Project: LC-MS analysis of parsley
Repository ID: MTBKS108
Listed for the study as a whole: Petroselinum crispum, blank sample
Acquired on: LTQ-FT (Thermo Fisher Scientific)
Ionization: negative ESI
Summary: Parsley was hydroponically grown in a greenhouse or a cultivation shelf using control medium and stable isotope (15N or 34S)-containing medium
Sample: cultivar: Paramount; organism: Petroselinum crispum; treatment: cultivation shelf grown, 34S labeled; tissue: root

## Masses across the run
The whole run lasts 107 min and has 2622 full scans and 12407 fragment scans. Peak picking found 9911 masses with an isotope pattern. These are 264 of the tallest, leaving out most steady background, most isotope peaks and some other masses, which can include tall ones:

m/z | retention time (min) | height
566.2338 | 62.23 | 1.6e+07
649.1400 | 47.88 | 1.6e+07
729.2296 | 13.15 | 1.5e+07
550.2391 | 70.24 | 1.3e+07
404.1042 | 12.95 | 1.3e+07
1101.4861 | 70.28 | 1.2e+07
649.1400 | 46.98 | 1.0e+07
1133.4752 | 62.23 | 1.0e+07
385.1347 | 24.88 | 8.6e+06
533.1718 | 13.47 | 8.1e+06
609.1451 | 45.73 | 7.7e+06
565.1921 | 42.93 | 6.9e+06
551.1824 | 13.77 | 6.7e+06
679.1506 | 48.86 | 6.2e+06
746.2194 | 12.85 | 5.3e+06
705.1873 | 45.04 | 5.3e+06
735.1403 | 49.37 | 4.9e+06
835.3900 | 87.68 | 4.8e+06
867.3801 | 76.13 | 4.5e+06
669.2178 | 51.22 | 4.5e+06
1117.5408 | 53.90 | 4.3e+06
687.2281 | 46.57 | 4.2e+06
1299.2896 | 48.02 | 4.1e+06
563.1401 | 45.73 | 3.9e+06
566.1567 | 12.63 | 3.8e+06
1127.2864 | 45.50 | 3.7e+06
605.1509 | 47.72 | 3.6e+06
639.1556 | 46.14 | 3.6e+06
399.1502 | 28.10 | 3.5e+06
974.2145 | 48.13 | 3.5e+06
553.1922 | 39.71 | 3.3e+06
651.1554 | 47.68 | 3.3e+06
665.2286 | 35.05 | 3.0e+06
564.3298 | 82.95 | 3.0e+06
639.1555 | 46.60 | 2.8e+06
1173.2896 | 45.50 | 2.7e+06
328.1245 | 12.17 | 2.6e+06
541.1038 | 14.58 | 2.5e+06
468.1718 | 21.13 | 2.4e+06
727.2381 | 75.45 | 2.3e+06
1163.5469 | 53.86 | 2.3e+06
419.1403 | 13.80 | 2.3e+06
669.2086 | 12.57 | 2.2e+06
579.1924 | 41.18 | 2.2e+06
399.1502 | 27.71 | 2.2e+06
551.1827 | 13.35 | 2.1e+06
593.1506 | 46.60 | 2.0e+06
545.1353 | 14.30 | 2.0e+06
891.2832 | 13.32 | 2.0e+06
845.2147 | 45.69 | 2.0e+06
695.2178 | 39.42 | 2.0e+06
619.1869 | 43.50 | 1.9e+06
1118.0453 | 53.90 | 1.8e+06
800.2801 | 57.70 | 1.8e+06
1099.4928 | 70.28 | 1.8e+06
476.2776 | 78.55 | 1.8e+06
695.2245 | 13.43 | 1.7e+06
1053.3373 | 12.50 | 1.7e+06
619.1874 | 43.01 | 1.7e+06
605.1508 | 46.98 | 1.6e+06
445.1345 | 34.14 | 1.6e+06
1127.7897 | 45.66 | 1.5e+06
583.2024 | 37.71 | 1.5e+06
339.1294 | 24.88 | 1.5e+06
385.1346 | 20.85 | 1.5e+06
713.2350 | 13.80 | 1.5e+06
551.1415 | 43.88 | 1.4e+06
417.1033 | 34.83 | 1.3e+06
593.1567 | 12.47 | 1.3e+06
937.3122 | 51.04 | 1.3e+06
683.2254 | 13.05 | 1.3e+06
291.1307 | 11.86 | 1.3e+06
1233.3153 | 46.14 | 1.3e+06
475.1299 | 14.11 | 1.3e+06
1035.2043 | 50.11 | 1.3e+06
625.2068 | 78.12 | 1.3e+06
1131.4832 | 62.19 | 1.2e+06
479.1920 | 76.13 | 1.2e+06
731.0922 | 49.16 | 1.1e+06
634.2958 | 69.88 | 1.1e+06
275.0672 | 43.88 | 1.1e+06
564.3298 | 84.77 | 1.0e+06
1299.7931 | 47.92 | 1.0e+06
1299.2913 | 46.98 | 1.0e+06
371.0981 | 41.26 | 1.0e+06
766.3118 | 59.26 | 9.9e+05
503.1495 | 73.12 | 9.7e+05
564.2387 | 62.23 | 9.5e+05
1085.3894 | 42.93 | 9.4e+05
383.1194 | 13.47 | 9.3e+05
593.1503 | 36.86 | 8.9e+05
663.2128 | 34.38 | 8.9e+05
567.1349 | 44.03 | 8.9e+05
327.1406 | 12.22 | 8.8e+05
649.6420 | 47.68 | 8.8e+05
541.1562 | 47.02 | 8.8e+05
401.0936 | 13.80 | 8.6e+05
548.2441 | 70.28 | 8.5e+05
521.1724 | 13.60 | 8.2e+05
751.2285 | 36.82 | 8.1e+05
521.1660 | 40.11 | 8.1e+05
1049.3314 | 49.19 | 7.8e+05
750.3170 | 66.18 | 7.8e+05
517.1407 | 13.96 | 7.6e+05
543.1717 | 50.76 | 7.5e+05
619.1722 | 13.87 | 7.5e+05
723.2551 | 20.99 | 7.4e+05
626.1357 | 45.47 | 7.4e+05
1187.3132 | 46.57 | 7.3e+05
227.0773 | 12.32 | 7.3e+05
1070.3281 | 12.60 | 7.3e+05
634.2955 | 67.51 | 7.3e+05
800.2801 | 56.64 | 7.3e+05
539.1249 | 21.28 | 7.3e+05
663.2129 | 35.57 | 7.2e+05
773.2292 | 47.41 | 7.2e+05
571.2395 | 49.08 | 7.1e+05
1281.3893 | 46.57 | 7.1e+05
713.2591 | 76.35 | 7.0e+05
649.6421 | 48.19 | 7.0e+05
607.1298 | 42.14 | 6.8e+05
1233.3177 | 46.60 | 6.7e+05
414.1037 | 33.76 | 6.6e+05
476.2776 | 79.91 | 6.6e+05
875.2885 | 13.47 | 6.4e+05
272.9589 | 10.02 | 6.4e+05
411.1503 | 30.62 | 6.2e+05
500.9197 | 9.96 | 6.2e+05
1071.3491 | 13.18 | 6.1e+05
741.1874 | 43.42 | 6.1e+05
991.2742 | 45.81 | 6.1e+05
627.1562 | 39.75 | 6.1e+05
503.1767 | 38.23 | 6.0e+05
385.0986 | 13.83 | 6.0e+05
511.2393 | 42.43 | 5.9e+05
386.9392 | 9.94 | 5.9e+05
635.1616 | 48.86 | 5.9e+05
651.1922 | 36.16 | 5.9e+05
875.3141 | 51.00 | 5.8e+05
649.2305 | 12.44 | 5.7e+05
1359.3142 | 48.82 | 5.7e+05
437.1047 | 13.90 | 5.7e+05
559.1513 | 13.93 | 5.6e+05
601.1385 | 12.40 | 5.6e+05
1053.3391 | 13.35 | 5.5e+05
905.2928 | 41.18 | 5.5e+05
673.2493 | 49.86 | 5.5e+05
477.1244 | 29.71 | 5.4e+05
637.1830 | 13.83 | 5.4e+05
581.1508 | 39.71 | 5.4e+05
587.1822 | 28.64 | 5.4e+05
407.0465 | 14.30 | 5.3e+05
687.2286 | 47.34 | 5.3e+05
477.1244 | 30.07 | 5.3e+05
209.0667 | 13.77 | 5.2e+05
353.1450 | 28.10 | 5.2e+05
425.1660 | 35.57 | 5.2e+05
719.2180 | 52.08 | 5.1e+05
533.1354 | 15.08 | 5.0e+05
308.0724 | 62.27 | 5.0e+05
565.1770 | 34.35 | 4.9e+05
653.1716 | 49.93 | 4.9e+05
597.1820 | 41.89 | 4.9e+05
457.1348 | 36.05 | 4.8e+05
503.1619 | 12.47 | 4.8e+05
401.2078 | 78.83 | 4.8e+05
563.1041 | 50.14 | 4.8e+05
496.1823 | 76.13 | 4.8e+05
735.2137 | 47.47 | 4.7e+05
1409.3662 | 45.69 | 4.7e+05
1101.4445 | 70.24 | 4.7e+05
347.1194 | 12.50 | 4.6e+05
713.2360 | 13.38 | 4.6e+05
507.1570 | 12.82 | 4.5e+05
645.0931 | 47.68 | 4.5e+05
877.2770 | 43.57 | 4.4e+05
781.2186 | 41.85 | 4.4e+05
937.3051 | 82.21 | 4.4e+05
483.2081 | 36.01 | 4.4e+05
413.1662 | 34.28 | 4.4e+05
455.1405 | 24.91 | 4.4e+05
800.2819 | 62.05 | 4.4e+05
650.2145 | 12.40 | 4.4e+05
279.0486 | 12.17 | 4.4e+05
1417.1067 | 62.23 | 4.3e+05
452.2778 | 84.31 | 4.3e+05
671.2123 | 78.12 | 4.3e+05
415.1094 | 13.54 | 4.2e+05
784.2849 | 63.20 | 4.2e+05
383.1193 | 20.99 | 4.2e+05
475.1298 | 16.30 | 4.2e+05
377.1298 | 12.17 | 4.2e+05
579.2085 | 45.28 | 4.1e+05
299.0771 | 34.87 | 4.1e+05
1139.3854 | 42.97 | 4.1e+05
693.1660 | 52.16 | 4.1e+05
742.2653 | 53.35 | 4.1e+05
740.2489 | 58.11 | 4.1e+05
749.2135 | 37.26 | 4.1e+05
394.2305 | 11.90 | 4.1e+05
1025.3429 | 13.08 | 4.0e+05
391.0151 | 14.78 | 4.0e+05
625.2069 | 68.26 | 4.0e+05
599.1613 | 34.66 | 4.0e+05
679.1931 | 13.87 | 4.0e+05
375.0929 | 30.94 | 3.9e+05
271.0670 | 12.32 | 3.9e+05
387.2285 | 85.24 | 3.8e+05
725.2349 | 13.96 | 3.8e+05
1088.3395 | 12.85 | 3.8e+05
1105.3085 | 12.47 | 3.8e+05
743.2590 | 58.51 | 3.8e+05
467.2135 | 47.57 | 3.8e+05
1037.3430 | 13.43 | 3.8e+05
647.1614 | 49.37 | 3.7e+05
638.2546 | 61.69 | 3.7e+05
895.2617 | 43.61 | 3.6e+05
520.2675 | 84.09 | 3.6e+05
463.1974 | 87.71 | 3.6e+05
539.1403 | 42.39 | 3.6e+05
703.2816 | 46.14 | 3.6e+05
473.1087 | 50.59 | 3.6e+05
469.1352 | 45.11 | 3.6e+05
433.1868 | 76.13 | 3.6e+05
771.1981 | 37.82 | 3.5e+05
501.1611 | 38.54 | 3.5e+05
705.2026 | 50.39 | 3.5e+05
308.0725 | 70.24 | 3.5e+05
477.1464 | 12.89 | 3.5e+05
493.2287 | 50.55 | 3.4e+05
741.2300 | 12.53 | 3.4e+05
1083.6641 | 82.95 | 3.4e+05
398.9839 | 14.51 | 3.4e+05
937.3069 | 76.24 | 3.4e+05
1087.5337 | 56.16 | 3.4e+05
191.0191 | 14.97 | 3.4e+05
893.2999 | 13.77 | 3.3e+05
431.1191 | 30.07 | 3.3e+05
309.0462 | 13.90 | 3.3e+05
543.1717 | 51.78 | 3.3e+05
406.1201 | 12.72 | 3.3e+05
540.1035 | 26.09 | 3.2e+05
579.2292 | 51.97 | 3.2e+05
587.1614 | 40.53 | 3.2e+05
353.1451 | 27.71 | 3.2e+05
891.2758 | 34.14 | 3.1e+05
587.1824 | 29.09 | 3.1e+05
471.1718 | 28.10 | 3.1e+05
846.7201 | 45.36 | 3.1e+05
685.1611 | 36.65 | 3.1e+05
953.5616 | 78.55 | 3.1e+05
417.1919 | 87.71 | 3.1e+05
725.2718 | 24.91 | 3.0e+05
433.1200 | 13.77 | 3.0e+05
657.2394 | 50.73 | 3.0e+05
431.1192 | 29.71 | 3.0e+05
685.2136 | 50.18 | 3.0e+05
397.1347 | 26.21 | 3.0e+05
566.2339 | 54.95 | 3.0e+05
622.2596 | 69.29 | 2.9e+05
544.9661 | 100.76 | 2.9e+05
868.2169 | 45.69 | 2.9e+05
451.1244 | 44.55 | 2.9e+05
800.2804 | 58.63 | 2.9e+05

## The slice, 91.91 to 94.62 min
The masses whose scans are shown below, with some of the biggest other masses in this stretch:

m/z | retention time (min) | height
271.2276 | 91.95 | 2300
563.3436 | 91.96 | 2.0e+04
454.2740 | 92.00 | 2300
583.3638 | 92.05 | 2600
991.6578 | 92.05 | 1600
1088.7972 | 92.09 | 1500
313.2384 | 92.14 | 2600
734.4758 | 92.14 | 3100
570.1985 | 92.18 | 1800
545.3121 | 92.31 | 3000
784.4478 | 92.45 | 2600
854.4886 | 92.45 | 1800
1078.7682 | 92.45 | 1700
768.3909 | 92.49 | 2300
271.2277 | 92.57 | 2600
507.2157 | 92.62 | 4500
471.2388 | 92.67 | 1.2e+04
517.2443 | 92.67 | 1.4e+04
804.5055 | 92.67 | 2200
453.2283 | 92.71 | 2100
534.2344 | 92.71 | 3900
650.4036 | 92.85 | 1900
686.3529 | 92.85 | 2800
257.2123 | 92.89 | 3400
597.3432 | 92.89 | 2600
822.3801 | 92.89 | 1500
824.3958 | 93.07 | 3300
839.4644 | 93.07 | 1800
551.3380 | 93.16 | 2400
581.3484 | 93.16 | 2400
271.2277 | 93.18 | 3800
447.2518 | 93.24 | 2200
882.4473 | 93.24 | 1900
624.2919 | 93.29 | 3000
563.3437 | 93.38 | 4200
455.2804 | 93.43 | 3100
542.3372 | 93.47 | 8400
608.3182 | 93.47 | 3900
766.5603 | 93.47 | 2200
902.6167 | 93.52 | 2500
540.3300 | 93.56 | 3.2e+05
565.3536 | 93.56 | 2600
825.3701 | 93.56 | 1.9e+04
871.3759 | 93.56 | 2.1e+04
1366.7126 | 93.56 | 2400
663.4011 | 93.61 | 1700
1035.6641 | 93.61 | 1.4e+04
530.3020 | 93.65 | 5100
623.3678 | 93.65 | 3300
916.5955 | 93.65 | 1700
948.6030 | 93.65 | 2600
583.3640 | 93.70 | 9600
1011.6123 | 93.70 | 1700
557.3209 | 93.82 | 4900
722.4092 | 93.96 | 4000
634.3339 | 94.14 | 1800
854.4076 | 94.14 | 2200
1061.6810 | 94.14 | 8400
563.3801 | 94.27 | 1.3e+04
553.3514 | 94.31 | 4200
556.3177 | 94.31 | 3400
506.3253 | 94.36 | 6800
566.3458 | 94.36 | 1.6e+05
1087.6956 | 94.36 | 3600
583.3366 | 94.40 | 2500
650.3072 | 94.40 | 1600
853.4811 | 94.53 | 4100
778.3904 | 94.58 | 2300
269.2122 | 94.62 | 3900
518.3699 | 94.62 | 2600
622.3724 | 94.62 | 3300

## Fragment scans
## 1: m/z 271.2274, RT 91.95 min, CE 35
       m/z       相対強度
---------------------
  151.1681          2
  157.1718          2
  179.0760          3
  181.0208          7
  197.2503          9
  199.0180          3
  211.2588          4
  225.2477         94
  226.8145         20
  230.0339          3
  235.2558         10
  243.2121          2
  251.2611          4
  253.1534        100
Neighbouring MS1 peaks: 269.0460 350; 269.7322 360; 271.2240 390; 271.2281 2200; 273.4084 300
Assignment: Best ion formula, uncertain: C16H31O3-. Some main peaks are unassigned, so the spectrum may be mixed.

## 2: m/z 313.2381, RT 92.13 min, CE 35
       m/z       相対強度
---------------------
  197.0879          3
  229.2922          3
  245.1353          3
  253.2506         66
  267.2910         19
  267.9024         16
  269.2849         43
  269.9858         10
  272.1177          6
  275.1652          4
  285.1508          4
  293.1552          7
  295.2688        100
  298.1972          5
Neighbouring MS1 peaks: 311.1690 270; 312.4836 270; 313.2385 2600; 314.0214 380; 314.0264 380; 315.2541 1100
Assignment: Best ion formula, uncertain: C18H33O4-. Some main peaks are unassigned, so the spectrum may be mixed.

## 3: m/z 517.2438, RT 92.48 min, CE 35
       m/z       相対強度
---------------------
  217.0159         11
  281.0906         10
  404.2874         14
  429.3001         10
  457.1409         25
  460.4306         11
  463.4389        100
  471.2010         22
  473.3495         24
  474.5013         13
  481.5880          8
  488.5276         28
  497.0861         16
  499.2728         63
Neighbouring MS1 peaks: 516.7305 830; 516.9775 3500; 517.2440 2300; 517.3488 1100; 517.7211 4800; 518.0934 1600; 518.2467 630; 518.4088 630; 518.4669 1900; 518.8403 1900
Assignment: Best ion formula, uncertain: C28H37O9-. Another ion of the same compound would help confirm this. Some main peaks are unassigned, so the spectrum may be mixed. The spectrum may be mixed.

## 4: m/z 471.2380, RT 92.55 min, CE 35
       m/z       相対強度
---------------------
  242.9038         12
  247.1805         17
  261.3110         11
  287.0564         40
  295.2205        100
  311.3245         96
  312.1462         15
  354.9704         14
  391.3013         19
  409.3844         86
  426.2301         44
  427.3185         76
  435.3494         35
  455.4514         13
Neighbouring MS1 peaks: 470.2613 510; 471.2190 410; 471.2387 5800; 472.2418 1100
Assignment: Elutes with scan 3, and the two masses fit one molecule, C27H36O7, as [M+HCOO]- there and [M-H]- here. The ion is then C27H35O7-.

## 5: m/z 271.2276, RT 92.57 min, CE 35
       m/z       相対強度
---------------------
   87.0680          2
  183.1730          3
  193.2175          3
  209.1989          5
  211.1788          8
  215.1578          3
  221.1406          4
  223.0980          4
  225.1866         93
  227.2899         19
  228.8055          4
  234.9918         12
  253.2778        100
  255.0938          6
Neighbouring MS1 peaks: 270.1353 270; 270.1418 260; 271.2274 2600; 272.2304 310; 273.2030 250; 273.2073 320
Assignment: Best ion formula, uncertain: C16H31O3-. Some main peaks are unassigned, so the spectrum may be mixed.

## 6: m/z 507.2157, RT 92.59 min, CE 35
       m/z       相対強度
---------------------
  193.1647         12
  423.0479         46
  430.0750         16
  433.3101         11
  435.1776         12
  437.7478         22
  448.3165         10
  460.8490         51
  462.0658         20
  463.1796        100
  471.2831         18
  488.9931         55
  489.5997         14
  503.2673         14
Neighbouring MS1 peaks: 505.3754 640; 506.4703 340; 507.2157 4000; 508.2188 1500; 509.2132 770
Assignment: Appears at about the same time as scan 3, and the two masses fit one molecule, C27H36O7, as [M+HCOO]- there and [M+Cl]- here. So this ion is probably C27H36ClO7-.

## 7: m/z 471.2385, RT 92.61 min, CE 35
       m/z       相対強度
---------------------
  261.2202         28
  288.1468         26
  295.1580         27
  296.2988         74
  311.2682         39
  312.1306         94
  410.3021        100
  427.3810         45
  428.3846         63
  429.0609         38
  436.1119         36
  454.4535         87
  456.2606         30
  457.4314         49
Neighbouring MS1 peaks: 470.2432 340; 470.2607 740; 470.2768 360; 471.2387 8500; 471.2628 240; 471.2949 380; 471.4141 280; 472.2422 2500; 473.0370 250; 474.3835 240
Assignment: Appears at about the same time as scan 3, and together they fit one molecule, C27H36O7, as [M+HCOO]- there and [M-H]- here. That would make the ion C27H35O7-.

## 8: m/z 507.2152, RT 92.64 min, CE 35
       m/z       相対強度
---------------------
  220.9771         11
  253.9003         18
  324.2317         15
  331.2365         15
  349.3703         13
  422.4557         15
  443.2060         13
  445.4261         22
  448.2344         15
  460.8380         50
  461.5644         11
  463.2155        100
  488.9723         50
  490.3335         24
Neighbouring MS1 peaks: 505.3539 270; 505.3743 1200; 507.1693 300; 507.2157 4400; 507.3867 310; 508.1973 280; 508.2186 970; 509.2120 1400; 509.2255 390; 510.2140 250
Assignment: Elutes with scan 3, and the two masses fit one molecule, C27H36O7, as [M+HCOO]- there and [M+Cl]- here. The ion is then C27H36ClO7-.

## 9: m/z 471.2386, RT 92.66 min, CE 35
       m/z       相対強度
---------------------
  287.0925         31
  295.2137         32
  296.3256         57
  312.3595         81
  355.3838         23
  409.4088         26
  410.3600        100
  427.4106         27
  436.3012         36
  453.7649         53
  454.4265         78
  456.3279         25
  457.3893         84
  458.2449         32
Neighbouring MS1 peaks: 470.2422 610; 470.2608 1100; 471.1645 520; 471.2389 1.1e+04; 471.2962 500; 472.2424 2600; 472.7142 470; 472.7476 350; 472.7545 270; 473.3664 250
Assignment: Appears at about the same time as scan 3, and together they fit one molecule, C27H36O7, as [M+HCOO]- there and [M-H]- here. That would make the ion C27H35O7-.

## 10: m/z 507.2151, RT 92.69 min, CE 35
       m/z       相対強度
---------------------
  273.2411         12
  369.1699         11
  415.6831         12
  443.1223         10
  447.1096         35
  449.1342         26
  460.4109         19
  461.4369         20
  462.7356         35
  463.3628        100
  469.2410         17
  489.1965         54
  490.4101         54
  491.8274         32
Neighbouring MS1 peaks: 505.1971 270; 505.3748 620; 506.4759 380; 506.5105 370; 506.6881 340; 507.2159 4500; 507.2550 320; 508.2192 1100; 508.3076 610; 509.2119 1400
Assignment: This mass peaks at the same time as that of scan 3, and together they fit one molecule, C27H36O7, as [M+HCOO]- there and [M+Cl]- here. The ion is then C27H36ClO7-.

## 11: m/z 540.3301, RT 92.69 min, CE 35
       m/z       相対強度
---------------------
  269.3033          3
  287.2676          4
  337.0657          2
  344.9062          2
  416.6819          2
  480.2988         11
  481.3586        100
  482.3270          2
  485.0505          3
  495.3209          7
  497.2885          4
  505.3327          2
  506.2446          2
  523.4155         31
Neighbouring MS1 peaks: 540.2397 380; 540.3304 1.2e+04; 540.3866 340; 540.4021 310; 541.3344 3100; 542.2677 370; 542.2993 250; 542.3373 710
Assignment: Best ion formula, uncertain: C25H51NO9P-. A better scan would help confirm this.

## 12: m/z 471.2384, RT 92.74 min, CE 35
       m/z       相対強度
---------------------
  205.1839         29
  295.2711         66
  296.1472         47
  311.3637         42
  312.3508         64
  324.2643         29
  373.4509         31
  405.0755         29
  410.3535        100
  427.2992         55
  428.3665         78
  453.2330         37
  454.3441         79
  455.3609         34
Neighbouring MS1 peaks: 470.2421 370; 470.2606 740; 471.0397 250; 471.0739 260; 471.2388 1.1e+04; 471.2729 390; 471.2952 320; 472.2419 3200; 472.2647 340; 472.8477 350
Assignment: This mass peaks at the same time as that of scan 3, and together they fit one molecule, C27H36O7, as [M+HCOO]- there and [M-H]- here. The ion is then C27H35O7-.

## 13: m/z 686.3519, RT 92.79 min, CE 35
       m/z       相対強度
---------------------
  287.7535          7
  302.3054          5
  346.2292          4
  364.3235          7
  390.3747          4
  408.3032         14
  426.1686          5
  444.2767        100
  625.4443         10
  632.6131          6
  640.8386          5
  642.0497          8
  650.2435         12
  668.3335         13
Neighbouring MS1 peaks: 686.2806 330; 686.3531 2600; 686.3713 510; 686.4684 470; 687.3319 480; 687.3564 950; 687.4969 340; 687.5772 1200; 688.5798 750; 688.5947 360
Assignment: Candidate ion formulas, none certain: C37H52NO11- 0.10.

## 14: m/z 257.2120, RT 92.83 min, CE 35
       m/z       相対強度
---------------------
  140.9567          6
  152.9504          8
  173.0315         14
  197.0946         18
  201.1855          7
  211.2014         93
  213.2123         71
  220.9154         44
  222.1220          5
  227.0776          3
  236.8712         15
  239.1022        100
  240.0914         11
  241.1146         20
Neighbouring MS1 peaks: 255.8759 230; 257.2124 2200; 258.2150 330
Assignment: Best ion formula, uncertain: C15H29O3-. Some main peaks are unassigned, so the spectrum may be mixed.

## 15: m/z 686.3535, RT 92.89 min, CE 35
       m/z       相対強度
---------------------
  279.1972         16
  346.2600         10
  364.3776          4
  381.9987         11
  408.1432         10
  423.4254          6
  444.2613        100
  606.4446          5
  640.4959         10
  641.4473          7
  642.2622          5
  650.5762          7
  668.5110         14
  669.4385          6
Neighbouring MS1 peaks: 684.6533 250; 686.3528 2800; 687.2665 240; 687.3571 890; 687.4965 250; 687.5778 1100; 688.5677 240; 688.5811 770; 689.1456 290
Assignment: Candidate ion formulas, none certain: C37H52NO11- 0.23.

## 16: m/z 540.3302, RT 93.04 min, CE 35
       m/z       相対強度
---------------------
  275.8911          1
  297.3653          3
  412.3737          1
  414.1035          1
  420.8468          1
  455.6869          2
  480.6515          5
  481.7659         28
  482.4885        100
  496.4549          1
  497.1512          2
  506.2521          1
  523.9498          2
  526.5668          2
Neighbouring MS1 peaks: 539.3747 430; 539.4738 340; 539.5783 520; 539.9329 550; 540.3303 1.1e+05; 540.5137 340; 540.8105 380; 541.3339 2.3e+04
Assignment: Best ion formula, uncertain: C25H51NO9P-. A better scan would help confirm this. Some main peaks are unassigned, so the spectrum may be mixed.

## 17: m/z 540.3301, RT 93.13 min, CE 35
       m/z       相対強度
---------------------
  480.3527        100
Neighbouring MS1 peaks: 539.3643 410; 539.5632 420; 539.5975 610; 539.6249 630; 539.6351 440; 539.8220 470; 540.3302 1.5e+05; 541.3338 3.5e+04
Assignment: Best ion formula, uncertain: C25H51NO9P-. A better scan would help confirm this.

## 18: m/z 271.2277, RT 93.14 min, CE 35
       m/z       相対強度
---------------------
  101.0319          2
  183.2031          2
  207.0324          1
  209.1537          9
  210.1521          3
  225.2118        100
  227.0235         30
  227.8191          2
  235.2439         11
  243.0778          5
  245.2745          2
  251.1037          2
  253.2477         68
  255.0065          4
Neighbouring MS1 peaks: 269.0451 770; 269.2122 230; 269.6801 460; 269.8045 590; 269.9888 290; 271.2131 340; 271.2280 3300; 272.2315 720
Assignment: Best ion formula, uncertain: C16H31O3-. Some main peaks are unassigned, so the spectrum may be mixed.

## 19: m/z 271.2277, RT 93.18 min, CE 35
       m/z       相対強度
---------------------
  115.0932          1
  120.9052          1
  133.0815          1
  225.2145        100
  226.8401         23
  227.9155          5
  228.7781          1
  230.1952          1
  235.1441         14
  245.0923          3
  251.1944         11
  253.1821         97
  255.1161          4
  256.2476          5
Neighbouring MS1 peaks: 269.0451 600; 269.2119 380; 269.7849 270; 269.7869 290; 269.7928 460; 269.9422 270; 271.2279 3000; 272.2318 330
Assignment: Best ion formula, uncertain: C16H31O3-. Some main peaks are unassigned, so the spectrum may be mixed.

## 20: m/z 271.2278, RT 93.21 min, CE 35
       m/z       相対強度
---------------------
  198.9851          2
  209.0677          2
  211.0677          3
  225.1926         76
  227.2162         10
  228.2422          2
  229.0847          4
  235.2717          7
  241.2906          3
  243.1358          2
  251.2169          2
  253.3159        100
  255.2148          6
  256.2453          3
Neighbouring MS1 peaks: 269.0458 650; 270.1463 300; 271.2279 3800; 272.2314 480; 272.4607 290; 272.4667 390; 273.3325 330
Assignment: Best ion formula, uncertain: C16H31O3-. Some main peaks are unassigned, so the spectrum may be mixed.

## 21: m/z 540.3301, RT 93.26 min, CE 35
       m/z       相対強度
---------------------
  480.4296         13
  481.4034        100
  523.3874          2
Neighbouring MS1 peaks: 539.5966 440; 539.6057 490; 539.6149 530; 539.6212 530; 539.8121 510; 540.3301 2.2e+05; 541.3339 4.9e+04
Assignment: Best ion formula, uncertain: C25H51NO9P-. A better scan would help confirm this. Some main peaks are unassigned, so the spectrum may be mixed.

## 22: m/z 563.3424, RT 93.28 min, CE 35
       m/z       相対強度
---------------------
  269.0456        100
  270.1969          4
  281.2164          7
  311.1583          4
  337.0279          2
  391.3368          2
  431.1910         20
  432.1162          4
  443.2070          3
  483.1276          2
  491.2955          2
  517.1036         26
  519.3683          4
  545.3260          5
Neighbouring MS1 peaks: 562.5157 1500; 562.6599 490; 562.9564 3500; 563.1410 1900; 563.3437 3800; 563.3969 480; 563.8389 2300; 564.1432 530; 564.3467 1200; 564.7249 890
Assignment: Candidate ion formulas, none certain: C26H52N4O5PS- 0.18. The spectrum may be mixed.

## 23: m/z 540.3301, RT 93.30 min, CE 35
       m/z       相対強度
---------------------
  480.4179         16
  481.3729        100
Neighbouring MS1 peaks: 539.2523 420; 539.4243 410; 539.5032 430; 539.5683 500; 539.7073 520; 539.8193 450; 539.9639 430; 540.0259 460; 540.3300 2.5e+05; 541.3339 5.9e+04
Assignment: Best ion formula, uncertain: C25H51NO9P-. A better scan would help confirm this. Some main peaks are unassigned, so the spectrum may be mixed.

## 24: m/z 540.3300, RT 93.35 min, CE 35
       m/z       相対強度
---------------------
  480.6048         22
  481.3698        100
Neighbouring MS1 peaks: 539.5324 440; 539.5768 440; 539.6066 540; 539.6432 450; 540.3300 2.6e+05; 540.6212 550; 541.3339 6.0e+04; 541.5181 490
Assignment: Best ion formula, uncertain: C25H51NO9P-. A better scan would help confirm this. Some main peaks are unassigned, so the spectrum may be mixed.

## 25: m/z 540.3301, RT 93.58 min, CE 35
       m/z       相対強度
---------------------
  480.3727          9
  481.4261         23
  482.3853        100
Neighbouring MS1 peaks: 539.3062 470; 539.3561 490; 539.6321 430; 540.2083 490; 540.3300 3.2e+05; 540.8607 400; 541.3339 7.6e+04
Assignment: Best ion formula, uncertain: C25H51NO9P-. A better scan would help confirm this. Some main peaks are unassigned, so the spectrum may be mixed.

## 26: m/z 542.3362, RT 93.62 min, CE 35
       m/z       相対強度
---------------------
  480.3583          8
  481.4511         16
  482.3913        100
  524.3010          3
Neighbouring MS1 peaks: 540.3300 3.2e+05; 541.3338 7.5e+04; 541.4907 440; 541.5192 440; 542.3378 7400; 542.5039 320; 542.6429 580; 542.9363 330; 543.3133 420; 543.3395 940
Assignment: Best ion formula, uncertain: C25H51NO9P-. The selected precursor is its M+2 isotope peak.

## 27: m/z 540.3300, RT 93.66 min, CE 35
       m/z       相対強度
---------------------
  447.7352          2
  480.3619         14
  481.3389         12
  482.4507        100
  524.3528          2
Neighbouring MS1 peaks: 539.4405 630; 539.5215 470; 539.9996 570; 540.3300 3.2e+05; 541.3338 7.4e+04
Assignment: Best ion formula, uncertain: C25H51NO9P-. Some main peaks are unassigned, so the spectrum may be mixed.

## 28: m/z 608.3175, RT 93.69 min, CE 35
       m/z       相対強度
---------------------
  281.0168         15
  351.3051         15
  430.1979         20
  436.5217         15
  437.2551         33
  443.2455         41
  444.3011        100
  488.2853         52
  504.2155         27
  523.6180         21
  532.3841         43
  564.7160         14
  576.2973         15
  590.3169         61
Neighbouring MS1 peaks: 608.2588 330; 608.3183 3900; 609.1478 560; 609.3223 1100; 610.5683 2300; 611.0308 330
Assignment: This mass peaks at the same time as that of scan 11, and together they fit one molecule, C24H50NO7P, as [M+HCOO]- there and [M+HCOO+HCOONa]- here. That would make the ion C26H52NNaO11P-.

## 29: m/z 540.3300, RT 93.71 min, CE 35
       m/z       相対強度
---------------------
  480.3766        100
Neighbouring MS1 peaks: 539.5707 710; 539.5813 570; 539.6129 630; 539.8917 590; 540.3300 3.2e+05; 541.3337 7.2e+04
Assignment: Best ion formula, uncertain: C25H51NO9P-. A better scan would help confirm this. Some main peaks are unassigned, so the spectrum may be mixed.

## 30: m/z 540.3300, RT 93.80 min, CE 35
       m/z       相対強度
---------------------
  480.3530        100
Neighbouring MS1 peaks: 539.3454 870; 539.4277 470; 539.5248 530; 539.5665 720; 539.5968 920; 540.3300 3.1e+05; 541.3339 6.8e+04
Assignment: Best ion formula, uncertain: C25H51NO9P-. A better scan would help confirm this.

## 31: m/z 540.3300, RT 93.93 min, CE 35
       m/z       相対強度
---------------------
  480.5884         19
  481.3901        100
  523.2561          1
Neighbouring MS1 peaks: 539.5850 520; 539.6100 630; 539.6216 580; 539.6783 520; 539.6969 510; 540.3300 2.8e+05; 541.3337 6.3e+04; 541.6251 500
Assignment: Best ion formula, uncertain: C25H51NO9P-. Some main peaks are unassigned, so the spectrum may be mixed.

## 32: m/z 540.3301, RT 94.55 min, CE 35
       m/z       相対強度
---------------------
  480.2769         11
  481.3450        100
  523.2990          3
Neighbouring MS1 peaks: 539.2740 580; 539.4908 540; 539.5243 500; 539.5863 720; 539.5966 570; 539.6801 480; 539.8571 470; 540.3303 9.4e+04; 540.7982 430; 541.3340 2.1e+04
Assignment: Best ion formula, uncertain: C25H51NO9P-. A better scan would help confirm this. Some main peaks are unassigned, so the spectrum may be mixed.

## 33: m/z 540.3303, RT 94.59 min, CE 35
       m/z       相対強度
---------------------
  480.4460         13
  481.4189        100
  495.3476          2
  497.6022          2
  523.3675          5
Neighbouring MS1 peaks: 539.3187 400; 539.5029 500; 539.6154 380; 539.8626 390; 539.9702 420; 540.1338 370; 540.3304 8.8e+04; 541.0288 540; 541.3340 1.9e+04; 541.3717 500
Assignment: Best ion formula, uncertain: C25H51NO9P-. Some main peaks are unassigned, so the spectrum may be mixed.

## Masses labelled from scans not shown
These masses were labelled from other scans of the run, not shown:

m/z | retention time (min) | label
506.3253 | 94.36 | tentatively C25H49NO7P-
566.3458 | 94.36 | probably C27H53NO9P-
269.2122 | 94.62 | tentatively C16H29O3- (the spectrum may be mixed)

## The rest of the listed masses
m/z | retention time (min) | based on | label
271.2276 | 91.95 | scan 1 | tentatively C16H31O3- (the spectrum may be mixed)
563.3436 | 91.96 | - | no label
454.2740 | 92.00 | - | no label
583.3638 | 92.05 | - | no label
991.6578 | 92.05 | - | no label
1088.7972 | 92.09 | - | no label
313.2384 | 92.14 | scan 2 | tentatively C18H33O4- (the spectrum may be mixed)
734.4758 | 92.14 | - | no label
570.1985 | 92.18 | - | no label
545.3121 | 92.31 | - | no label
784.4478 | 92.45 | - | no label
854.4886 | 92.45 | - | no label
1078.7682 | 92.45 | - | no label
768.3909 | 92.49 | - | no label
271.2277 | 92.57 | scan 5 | tentatively C16H31O3- (the spectrum may be mixed)
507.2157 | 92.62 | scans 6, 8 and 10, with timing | probably [M+Cl]- of the molecule that gives 517.2443 (tentatively C27H36O7)
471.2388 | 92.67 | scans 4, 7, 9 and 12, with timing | probably [M-H]- of the molecule that gives 517.2443 (tentatively C27H36O7)
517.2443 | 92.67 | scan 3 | tentatively C28H37O9- (the spectrum may be mixed), which with 471.2388, 507.2157 and 534.2344 fits [M+HCOO]- of C27H36O7
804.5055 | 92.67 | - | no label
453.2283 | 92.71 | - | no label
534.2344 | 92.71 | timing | probably [M+NO3]- of the molecule that gives 517.2443 (tentatively C27H36O7)
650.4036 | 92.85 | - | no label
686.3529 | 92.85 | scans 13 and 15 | no label
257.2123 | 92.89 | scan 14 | tentatively C15H29O3- (the spectrum may be mixed)
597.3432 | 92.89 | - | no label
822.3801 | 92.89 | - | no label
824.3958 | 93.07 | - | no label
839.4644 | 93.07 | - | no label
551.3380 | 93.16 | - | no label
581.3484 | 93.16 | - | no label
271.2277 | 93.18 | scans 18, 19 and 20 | tentatively C16H31O3- (the spectrum may be mixed)
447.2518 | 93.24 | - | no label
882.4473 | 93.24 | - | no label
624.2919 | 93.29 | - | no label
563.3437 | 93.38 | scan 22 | no label
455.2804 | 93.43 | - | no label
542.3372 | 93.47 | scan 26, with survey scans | probably an isotope peak of 540.3300
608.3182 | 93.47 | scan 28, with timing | probably [M+HCOO+HCOONa]- of the molecule that gives 540.3300 (tentatively C24H50NO7P)
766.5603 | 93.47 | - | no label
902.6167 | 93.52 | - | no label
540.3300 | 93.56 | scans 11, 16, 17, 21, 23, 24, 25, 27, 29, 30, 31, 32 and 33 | tentatively C25H51NO9P-, which with 530.3020 and 608.3182 fits [M+HCOO]- of C24H50NO7P
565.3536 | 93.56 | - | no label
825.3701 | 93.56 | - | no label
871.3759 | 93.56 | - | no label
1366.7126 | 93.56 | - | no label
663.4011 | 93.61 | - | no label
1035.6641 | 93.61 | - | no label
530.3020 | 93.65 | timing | probably [M+Cl]- of the molecule that gives 540.3300 (tentatively C24H50NO7P)
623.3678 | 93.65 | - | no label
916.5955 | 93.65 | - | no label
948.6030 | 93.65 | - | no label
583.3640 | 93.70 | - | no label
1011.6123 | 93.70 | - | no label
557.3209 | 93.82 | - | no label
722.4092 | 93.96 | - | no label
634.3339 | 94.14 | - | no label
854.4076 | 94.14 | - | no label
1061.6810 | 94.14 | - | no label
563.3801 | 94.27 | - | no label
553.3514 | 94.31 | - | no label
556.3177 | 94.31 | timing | probably [M+Cl]- of the molecule that gives 566.3458 (C26H52NO7P)
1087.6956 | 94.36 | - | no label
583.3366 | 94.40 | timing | probably [M+NO3]- of the molecule that gives 566.3458 (C26H52NO7P)
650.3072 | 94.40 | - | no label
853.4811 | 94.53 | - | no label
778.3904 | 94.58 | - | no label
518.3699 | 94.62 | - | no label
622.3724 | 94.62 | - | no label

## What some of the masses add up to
- At 92.67 min, 4 masses probably come from one molecule, C27H36O7: 517.2443 [M+HCOO]-, 471.2388 [M-H]-, 507.2157 [M+Cl]- and 534.2344 [M+NO3]-.
- At 93.56 min, 3 masses probably come from one molecule, C24H50NO7P: 540.3300 [M+HCOO]-, 530.3020 [M+Cl]- and 608.3182 [M+HCOO+HCOONa]-.
- At 94.36 min, 3 masses probably come from one molecule, C26H52NO7P: 566.3458 [M+HCOO]-, 556.3177 [M+Cl]- and 583.3366 [M+NO3]-.